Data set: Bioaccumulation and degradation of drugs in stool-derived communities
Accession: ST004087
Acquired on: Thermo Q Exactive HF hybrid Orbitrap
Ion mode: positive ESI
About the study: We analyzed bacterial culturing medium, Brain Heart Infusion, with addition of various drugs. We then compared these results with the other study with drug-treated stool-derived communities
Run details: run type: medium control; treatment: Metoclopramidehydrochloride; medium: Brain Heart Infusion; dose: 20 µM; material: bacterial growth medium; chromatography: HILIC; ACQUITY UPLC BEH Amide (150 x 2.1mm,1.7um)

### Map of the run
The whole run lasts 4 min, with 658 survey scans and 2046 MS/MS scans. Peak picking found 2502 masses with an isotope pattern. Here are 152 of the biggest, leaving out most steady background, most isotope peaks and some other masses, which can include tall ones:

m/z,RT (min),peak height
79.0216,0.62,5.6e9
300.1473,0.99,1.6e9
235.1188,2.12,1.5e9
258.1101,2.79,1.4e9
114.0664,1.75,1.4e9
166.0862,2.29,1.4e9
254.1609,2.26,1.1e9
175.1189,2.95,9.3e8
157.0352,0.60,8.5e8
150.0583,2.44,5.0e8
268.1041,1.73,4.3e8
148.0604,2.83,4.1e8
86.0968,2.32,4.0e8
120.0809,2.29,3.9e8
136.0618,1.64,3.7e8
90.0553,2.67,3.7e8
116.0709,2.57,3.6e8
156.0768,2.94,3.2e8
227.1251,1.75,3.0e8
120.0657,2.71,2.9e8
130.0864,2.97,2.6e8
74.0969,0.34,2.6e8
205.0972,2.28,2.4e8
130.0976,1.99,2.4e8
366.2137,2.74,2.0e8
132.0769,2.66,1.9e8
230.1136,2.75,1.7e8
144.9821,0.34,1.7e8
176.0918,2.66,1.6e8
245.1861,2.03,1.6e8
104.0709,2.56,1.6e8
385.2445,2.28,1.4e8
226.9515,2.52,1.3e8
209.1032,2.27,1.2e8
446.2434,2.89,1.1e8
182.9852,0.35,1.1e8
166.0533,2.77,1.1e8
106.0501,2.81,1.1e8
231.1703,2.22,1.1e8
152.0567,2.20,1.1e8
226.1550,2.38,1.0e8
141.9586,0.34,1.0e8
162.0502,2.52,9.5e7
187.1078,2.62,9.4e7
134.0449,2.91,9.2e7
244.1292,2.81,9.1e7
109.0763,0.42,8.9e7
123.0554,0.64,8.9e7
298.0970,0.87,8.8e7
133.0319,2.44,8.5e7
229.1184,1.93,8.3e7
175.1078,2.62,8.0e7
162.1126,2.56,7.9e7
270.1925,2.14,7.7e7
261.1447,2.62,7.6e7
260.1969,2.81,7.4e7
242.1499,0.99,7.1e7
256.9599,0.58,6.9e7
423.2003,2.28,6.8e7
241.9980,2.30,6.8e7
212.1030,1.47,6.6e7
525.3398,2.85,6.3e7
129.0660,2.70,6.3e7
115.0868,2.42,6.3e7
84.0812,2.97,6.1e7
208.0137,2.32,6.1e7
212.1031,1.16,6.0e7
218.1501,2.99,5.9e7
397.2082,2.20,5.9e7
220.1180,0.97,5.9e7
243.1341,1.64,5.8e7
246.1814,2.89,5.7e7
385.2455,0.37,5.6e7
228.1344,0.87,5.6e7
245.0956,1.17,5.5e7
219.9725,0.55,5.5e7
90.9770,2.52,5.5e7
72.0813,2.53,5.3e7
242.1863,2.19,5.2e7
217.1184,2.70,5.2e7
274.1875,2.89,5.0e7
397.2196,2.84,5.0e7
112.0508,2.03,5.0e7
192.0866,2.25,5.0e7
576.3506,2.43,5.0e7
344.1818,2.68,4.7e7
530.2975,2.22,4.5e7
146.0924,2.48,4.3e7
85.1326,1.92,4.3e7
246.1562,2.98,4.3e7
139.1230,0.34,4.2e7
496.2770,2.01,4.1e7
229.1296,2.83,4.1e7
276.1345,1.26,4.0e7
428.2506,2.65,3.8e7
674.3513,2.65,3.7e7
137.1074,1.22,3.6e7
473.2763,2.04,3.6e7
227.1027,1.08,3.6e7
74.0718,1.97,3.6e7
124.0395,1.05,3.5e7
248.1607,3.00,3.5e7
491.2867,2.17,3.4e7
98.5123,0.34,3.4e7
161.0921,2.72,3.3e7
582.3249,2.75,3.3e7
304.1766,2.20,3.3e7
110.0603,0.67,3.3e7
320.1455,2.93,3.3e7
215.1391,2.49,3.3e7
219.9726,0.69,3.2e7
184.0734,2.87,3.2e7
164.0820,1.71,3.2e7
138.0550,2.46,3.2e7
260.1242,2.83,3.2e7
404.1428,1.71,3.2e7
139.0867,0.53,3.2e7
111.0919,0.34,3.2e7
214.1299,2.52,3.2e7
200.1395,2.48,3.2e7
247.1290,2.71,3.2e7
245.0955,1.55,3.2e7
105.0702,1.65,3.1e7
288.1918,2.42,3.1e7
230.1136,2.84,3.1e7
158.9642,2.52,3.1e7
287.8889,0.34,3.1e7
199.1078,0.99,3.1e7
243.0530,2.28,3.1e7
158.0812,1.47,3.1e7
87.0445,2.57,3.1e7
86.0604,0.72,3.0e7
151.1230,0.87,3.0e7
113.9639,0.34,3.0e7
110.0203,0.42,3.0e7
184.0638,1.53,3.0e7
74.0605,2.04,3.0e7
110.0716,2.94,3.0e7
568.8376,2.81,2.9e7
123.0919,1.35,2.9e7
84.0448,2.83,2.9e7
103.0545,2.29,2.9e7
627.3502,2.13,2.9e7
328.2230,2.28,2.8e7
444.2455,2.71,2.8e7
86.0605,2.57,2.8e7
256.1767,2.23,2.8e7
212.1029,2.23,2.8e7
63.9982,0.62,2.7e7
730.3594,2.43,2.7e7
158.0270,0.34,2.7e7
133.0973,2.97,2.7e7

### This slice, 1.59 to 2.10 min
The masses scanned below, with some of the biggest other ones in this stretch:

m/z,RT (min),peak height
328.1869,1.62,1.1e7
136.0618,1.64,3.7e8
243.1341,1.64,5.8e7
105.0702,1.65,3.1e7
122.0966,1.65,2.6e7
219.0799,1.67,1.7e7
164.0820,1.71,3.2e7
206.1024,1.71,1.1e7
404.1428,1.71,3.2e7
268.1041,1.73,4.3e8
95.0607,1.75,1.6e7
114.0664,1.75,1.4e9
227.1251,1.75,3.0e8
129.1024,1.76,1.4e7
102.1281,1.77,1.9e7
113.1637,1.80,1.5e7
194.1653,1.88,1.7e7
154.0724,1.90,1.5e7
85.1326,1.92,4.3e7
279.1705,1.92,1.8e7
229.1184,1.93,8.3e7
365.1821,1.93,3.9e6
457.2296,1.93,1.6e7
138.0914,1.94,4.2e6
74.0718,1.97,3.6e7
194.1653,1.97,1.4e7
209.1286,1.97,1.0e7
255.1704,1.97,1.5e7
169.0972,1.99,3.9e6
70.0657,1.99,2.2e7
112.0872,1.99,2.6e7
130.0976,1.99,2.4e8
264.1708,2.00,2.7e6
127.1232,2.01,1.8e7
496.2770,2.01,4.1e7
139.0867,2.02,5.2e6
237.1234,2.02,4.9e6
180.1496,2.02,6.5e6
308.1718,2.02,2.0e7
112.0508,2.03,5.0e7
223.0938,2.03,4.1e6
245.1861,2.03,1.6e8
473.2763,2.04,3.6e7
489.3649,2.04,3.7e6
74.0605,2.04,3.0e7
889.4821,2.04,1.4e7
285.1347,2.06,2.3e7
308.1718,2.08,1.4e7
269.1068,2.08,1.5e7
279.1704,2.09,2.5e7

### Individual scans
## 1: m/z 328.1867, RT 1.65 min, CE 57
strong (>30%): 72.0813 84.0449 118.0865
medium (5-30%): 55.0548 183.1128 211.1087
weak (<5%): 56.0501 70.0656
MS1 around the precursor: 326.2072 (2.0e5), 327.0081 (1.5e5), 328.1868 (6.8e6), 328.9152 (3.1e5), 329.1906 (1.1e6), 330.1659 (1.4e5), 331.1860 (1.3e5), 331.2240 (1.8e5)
Ion C15H26N3O5+, likely [M+H]+ of C15H25N3O5; structure open.
Assigned peaks:
  211.1087 C10H15N2O3+
  183.1128 C9H15N2O2+
  118.0865 C5H12NO2+
  84.0449 C4H6NO+
  72.0813 C4H10N+
  70.0656 C4H8N+
  56.0501 C3H6N+
  55.0548 C4H7+
Chance of each structure:
  CC(C)C(NC(=O)C(NC(=O)C1CCC(=O)N1)C(C)C)C(=O)O as [M+H]+ (in silico), p=19%
  Glu-Val-Val, CC(C)C(NC(=O)C(NC(=O)C(N)CCC(=O)O)C(C)C)C(=O)O as [M+H-H2O]+, p=11%
  none of these, p=70%

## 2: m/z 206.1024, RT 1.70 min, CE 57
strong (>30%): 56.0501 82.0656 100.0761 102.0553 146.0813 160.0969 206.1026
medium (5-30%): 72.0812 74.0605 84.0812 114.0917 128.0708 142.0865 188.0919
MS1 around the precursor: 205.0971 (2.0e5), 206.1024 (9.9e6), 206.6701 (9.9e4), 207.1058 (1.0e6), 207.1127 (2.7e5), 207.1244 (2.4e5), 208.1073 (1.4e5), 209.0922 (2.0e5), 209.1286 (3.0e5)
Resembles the [M+H]+ spectrum of a known compound (CC(=O)OC(C)C(NC(C)C(O)O)C(=O)O, m/z 236.1129); the precursor differs by -CH2O. 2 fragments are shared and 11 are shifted. So [M+H]+ of C8H15NO5. The link is tentative.
Assigned peaks:
  206.1026 precursor
  188.0919 C8H14NO4+ (loss of H2O)
  160.0969 C7H14NO3+ (loss of CH2O2)
  146.0813 C6H12NO3+ (loss of C2H4O2)
  142.0865 C7H12NO2+ (loss of CH2O2 + H2O)
  128.0708 C6H10NO2+ (loss of C2H6O3)
  102.0553 C4H8NO2+
  100.0761 C5H10NO+
  84.0812 C5H10N+
  82.0656 C5H8N+
  74.0605 C3H8NO+
  56.0501 C3H6N+

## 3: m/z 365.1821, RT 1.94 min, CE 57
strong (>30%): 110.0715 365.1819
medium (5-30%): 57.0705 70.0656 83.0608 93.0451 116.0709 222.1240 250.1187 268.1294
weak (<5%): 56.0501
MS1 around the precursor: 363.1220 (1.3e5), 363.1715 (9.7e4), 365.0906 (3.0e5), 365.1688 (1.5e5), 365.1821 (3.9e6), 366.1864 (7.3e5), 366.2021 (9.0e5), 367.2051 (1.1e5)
Ion C17H25N4O5+, likely [M+H]+ of C17H24N4O5; structure open. Class: Carboxylic acids and derivatives.
Assigned peaks:
  365.1819 precursor
  268.1294 C12H18N3O4+ (loss of C5H7NO)
  250.1187 C12H16N3O3+
  222.1240 C11H16N3O2+
  116.0709 C5H10NO2+
  110.0715 C5H8N3+
  93.0451 C5H5N2+
  83.0608 C4H7N2+
  70.0656 C4H8N+
  57.0705 C4H9+
  56.0501 C3H6N+

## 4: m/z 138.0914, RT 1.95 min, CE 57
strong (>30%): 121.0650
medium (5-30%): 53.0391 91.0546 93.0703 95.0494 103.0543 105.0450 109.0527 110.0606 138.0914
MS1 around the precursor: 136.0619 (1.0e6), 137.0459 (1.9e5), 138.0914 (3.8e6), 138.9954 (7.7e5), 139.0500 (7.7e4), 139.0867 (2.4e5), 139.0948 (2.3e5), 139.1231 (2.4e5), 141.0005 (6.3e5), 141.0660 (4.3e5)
Ion formula C8H12NO+; adduct and structure open. Class: Benzene and substituted derivatives.
Assigned peaks:
  138.0914 precursor
  121.0650 C8H9O+ (loss of NH3)
  110.0606 C6H8NO+ (loss of C2H4)
  103.0543 C8H7+ (loss of H2O + NH3)
  95.0494 C6H7O+ (loss of C2H5N)
  93.0703 C7H9+ (loss of CH3NO)
  91.0546 C7H7+ (loss of CH5NO)
  53.0391 C4H5+ (loss of C4H7NO)

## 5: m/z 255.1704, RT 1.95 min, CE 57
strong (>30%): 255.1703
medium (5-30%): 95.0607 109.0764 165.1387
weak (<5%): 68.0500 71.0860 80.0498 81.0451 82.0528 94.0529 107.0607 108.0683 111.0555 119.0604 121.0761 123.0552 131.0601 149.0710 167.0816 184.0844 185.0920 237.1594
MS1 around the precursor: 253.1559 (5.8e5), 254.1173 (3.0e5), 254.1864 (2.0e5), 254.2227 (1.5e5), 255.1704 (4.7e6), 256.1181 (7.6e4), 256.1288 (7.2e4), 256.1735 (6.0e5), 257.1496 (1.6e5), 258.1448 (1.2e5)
Best ion formula, uncertain: C13H23N2O3+.
Assigned peaks:
  255.1703 precursor
  185.0920 C8H13N2O3+ (loss of C5H10)
  167.0816 C8H11N2O2+ (loss of C5H12O)
  165.1387 C10H17N2+ (loss of C3H6O3)
  131.0601 C8H7N2+
  123.0552 C6H7N2O+
  121.0761 C7H9N2+
  119.0604 C7H7N2+
  111.0555 C5H7N2O+
  109.0764 C6H9N2+
  107.0607 C6H7N2+
  95.0607 C5H7N2+
  81.0451 C4H5N2+
  80.0498 C5H6N+
  71.0860 C5H11+
  68.0500 C4H6N+

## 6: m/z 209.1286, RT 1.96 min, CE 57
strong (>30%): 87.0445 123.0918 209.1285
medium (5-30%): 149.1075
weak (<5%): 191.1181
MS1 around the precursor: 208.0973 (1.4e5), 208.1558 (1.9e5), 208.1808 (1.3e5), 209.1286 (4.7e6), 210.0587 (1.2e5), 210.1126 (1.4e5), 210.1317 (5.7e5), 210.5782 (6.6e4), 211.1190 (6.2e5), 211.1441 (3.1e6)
Ion formula C11H17N2O2+; adduct and structure open.
Assigned peaks:
  209.1285 precursor
  191.1181 C11H15N2O+ (loss of H2O)
  149.1075 C9H13N2+ (loss of C2H4O2)
  123.0918 C7H11N2+ (loss of C4H6O2)
  87.0445 C4H7O2+

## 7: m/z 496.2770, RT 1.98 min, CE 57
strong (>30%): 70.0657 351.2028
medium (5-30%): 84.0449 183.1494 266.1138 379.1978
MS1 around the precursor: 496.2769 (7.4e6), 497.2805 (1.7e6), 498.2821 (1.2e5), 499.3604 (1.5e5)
Ion C23H38N5O7+, likely [M+H]+ of C23H37N5O7; structure open. Class: Polypeptides.
Assigned peaks:
  379.1978 C18H27N4O5+
  351.2028 C17H27N4O4+
  266.1138 C12H16N3O4+
  183.1494 C10H19N2O+
  84.0449 C4H6NO+
  70.0657 C4H8N+
Chance of each structure for C23H37N5O7 [M+H]+:
  CCC(C)C(NC(=O)C1CCCN1C(=O)CNC(=O)C1CCC(=O)N1)C(=O)NC(C(=O)O)C(C)C (in silico), p=8%
  CC(C)CC(NC(=O)C1CCCN1C(=O)CNC(=O)C1CCC(=O)N1)C(=O)NC(C(=O)O)C(C)C (in silico), p=6%
  none of these, p=86%

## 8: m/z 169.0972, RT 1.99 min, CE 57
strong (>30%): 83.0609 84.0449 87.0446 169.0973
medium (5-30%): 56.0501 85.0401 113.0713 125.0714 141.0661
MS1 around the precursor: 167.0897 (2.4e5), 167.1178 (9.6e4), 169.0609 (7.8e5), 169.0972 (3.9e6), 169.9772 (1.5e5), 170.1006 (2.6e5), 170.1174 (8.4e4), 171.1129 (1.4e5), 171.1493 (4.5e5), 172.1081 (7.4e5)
Ion C8H13N2O2+, likely [M+H]+ of C8H12N2O2; structure open.
Assigned peaks:
  169.0973 precursor
  141.0661 C6H9N2O2+ (loss of C2H4)
  125.0714 C6H9N2O+ (loss of C2H4O)
  113.0713 C5H9N2O+ (loss of C3H4O)
  87.0446 C4H7O2+ (loss of C4H6N2)
  85.0401 C3H5N2O+ (loss of C5H8O)
  84.0449 C4H6NO+ (loss of C4H7NO)
  83.0609 C4H7N2+ (loss of C4H6O2)
  56.0501 C3H6N+

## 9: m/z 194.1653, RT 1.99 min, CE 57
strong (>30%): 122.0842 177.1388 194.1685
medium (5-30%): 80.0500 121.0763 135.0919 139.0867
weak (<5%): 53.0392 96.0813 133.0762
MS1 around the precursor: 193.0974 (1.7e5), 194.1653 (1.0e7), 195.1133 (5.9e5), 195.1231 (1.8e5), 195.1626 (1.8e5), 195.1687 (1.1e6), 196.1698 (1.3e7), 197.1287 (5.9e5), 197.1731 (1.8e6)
Ion C11H20N3+, likely [M+H]+ of C11H19N3; structure open. Class: Diazines.
Assigned peaks:
  177.1388 C11H17N2+ (loss of NH3)
  135.0919 C8H11N2+ (loss of C3H9N)
  122.0842 C7H10N2+•
  121.0763 C7H9N2+ (loss of C4H11N)
  96.0813 C6H10N+ (loss of C5H10N2)
  80.0500 C5H6N+
  53.0392 C4H5+

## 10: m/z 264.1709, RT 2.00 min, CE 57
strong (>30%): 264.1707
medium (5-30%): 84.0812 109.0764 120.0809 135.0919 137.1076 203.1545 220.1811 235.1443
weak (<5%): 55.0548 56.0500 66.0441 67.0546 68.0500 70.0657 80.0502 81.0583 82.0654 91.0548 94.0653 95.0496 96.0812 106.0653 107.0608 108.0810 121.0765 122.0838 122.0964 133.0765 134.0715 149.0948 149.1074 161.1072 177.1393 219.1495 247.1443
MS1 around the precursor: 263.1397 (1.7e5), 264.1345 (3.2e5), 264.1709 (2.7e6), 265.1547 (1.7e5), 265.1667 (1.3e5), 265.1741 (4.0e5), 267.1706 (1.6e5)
Ion C14H22N3O2+, likely [M+H]+ of C14H21N3O2; structure open.
Assigned peaks:
  264.1707 precursor
  247.1443 C14H19N2O2+ (loss of NH3)
  235.1443 C13H19N2O2+ (loss of CH3N)
  220.1811 C13H22N3+ (loss of CO2)
  219.1495 C13H19N2O+ (loss of CH3NO)
  203.1545 C13H19N2+ (loss of CH3NO2)
  177.1393 C11H17N2+ (loss of C3H5NO2)
  161.1072 C10H13N2+
  149.1074 C9H13N2+
  149.0948 C8H11N3+•
  137.1076 C8H13N2+
  135.0919 C8H11N2+
  134.0715 C7H8N3+
  133.0765 C8H9N2+
  122.0964 C8H12N+
  122.0838 C7H10N2+•
  121.0765 C7H9N2+
  120.0809 C8H10N+
  109.0764 C6H9N2+
  108.0810 C7H10N+
  107.0608 C6H7N2+
  106.0653 C7H8N+
  96.0812 C6H10N+
  95.0496 C6H7O+
  94.0653 C6H8N+
  91.0548 C7H7+
  84.0812 C5H10N+
  82.0654 C5H8N+
  80.0502 C5H6N+
  70.0657 C4H8N+
  68.0500 C4H6N+
  67.0546 C5H7+
  56.0500 C3H6N+
  55.0548 C4H7+

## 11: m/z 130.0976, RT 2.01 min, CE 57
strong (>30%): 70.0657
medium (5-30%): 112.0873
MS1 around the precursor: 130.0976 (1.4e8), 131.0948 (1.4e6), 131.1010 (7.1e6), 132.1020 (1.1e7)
Ion C5H12N3O+, likely [M+H]+ of C5H11N3O; structure open.
Assigned peaks:
  112.0873 C5H10N3+ (loss of H2O)
  70.0657 C4H8N+ (loss of CH4N2O)
Chance of each structure for C5H11N3O [M+H]+:
  4-guanidinobutanal, N=C(N)NCCCC=O, p=30%
  2-hydroxypyrrolidine-1-carboximidamide, N=C(N)N1CCCC1O, p=15%
  none of these, p=55%

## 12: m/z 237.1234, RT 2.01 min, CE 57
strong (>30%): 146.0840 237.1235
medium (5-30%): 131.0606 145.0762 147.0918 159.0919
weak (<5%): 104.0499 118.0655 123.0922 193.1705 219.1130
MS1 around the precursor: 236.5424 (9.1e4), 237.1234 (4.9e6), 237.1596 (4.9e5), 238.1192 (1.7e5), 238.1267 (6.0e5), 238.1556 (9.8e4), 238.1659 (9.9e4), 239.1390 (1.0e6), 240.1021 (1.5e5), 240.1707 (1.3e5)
Ion formula C12H17N2O3+; adduct and structure open.
Assigned peaks:
  237.1235 precursor
  219.1130 C12H15N2O2+ (loss of H2O)
  159.0919 C10H11N2+ (loss of C2H6O3)
  147.0918 C9H11N2+ (loss of C3H6O3)
  146.0840 C9H10N2+•
  145.0762 C9H9N2+ (loss of C3H8O3)
  131.0606 C8H7N2+
  123.0922 C7H11N2+
  118.0655 C8H8N+
  104.0499 C7H6N+

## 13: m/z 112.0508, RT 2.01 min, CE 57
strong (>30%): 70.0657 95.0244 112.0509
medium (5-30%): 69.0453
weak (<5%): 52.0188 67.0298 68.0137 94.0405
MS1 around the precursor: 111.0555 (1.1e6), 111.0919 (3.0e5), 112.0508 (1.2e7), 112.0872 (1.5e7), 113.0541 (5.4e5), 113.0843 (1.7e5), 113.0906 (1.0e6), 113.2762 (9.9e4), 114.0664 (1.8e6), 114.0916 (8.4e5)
Likely Cytosine, N=c1ccnc(O)[nH]1 (C4H5N3O, [M+H]+). Class: Diazines. The spectrum may be mixed.
Assigned peaks:
  112.0509 precursor
  95.0244 C4H3N2O+ (loss of NH3)
  94.0405 C4H4N3+ (loss of H2O)
  69.0453 C3H5N2+ (loss of HNCO)
  68.0137 C3H2NO+ (loss of CH4N2)
  67.0298 C3H3N2+ (loss of CH3NO)
  52.0188 C3H2N+ (loss of CH4N2O)
Chance of each structure for C4H5N3O [M+H]+:
  Cytosine, N=c1ccnc(O)[nH]1, p=81%
  none of these, p=19%

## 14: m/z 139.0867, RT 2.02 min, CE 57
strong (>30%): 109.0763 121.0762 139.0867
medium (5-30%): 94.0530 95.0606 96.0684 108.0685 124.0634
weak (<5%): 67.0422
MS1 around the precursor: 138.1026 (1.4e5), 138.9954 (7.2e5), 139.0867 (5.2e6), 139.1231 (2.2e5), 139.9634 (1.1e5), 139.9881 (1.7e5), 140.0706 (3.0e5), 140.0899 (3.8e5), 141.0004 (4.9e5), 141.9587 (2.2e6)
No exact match. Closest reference: 3-(1H-imidazol-4-yl)-2-methylpropanoic acid, CC(Cc1cnc[nH]1)C(=O)O ([M+H]+ 155.0815), shifted by -15.9949 (-O). 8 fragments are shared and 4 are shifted. So [M+H]+ of C7H10N2O. The formula is firmer than the structure.
Assigned peaks:
  139.0867 precursor
  121.0762 C7H9N2+ (loss of H2O)
  109.0763 C6H9N2+ (loss of CH2O)
  95.0606 C5H7N2+ (loss of C2H4O)

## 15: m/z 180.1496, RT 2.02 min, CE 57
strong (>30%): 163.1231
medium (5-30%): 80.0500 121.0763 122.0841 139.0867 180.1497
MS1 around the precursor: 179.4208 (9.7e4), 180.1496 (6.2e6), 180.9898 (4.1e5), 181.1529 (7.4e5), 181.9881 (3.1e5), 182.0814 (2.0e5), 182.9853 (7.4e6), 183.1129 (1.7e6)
Ion C10H18N3+, likely [M+H]+ of C10H17N3; structure open.
Assigned peaks:
  180.1497 precursor
  163.1231 C10H15N2+ (loss of NH3)
  121.0763 C7H9N2+ (loss of C3H9N)
  80.0500 C5H6N+

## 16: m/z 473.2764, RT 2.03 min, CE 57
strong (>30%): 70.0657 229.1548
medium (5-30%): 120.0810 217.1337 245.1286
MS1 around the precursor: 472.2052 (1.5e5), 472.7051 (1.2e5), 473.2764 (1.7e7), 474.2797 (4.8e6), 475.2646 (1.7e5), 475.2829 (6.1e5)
Ion formula C25H37N4O5+; adduct and structure open. Class: Polypeptides.
Assigned peaks:
  245.1286 C14H17N2O2+
  229.1548 C11H21N2O3+
  217.1337 C13H17N2O+
  120.0810 C8H10N+
  70.0657 C4H8N+

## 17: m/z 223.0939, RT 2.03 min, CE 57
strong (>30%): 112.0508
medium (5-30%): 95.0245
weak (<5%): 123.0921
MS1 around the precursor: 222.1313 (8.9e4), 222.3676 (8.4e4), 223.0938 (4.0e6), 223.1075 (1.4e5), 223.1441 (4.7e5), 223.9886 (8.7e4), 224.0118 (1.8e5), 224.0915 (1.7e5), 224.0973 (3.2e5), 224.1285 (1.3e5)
Comes out with scan 13, and together they fit one molecule, C4H5N3O, as [M+H]+ there and [2M+H]+ here. The ion is then C8H11N6O2+.
Assigned peaks:
  112.0508 C4H6N3O+
  95.0245 C4H3N2O+

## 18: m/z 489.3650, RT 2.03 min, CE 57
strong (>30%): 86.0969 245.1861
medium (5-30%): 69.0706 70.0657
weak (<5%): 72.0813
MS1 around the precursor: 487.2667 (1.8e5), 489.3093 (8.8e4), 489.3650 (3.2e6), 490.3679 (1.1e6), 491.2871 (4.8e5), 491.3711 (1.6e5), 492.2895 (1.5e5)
Ion formula C24H49N4O6+; adduct and structure open. Class: Carboxylic acids and derivatives.
Assigned peaks:
  245.1861 C12H25N2O3+
  86.0969 C5H12N+
  72.0813 C4H10N+
  70.0657 C4H8N+
  69.0706 C5H9+

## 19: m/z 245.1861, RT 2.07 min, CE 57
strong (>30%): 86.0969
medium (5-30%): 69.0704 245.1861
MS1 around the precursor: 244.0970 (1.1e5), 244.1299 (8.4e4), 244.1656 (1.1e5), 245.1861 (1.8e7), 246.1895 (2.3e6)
Ion formula C12H25N2O3+; adduct and structure open. Class: Carboxylic acids and derivatives.
Assigned peaks:
  245.1861 precursor
  86.0969 C5H12N+
  69.0704 C5H9+

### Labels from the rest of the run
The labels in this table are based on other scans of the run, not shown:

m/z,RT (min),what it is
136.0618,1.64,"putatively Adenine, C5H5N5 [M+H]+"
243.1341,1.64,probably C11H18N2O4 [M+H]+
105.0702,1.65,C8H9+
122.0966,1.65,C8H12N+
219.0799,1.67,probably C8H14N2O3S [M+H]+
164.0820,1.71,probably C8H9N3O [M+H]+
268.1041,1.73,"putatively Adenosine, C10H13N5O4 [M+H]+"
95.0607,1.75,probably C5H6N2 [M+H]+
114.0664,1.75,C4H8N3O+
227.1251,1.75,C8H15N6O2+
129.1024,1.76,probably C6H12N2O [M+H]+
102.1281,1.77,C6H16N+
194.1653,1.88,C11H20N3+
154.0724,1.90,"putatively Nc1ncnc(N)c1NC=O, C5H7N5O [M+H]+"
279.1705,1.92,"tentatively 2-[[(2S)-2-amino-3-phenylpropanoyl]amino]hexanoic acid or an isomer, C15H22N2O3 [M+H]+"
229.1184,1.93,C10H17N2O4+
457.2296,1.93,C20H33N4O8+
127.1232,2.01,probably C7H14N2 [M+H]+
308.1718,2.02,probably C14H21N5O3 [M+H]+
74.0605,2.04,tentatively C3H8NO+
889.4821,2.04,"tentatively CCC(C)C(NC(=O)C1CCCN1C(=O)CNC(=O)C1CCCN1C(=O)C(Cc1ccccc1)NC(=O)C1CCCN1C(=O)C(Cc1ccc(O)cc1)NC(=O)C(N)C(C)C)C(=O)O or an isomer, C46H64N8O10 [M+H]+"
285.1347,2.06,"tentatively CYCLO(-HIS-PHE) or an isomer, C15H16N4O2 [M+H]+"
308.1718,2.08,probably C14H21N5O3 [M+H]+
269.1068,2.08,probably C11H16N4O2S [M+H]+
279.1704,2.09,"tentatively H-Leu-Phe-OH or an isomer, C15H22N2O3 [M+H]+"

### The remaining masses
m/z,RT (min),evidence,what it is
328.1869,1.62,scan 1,probably C15H25N3O5 [M+H]+
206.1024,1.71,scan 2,probably C8H15NO5 [M+H]+
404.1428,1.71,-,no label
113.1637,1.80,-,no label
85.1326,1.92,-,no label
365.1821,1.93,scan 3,probably C17H24N4O5 [M+H]+
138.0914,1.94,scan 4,C8H12NO+
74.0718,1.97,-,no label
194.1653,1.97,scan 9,probably C11H19N3 [M+H]+
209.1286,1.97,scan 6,C11H17N2O2+
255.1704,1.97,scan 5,tentatively C13H23N2O3+
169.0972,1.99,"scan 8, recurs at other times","probably C8H12N2O2 [M+H]+ (perhaps background, or a peak's tail)"
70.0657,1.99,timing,probably an in-source fragment of the molecule that gives 130.0976 (C5H11N3O)
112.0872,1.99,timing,probably [M+H-H2O]+ of the molecule that gives 130.0976 (C5H11N3O)
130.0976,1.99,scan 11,probably C5H11N3O [M+H]+
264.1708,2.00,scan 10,probably C14H21N3O2 [M+H]+
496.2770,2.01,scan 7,probably C23H37N5O7 [M+H]+
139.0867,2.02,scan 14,probably C7H10N2O [M+H]+
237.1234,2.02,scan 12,C12H17N2O3+
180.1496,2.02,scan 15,probably C10H17N3 [M+H]+
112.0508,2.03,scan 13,"likely Cytosine, C4H5N3O [M+H]+ (the spectrum may be mixed)"
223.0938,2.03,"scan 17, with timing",probably [2M+H]+ of the molecule that gives 112.0508 (likely Cytosine)
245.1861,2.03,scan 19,C12H25N2O3+
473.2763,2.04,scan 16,C25H37N4O5+
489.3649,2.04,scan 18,C24H49N4O6+

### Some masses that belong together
- At 1.99 min, 3 masses probably come from one molecule, C5H11N3O: 130.0976 [M+H]+, 112.0872 [M+H-H2O]+ and 70.0657 fragment.
- At 2.03 min, 2 masses probably come from one molecule, likely Cytosine (C4H5N3O): 112.0508 [M+H]+ and 223.0938 [2M+H]+.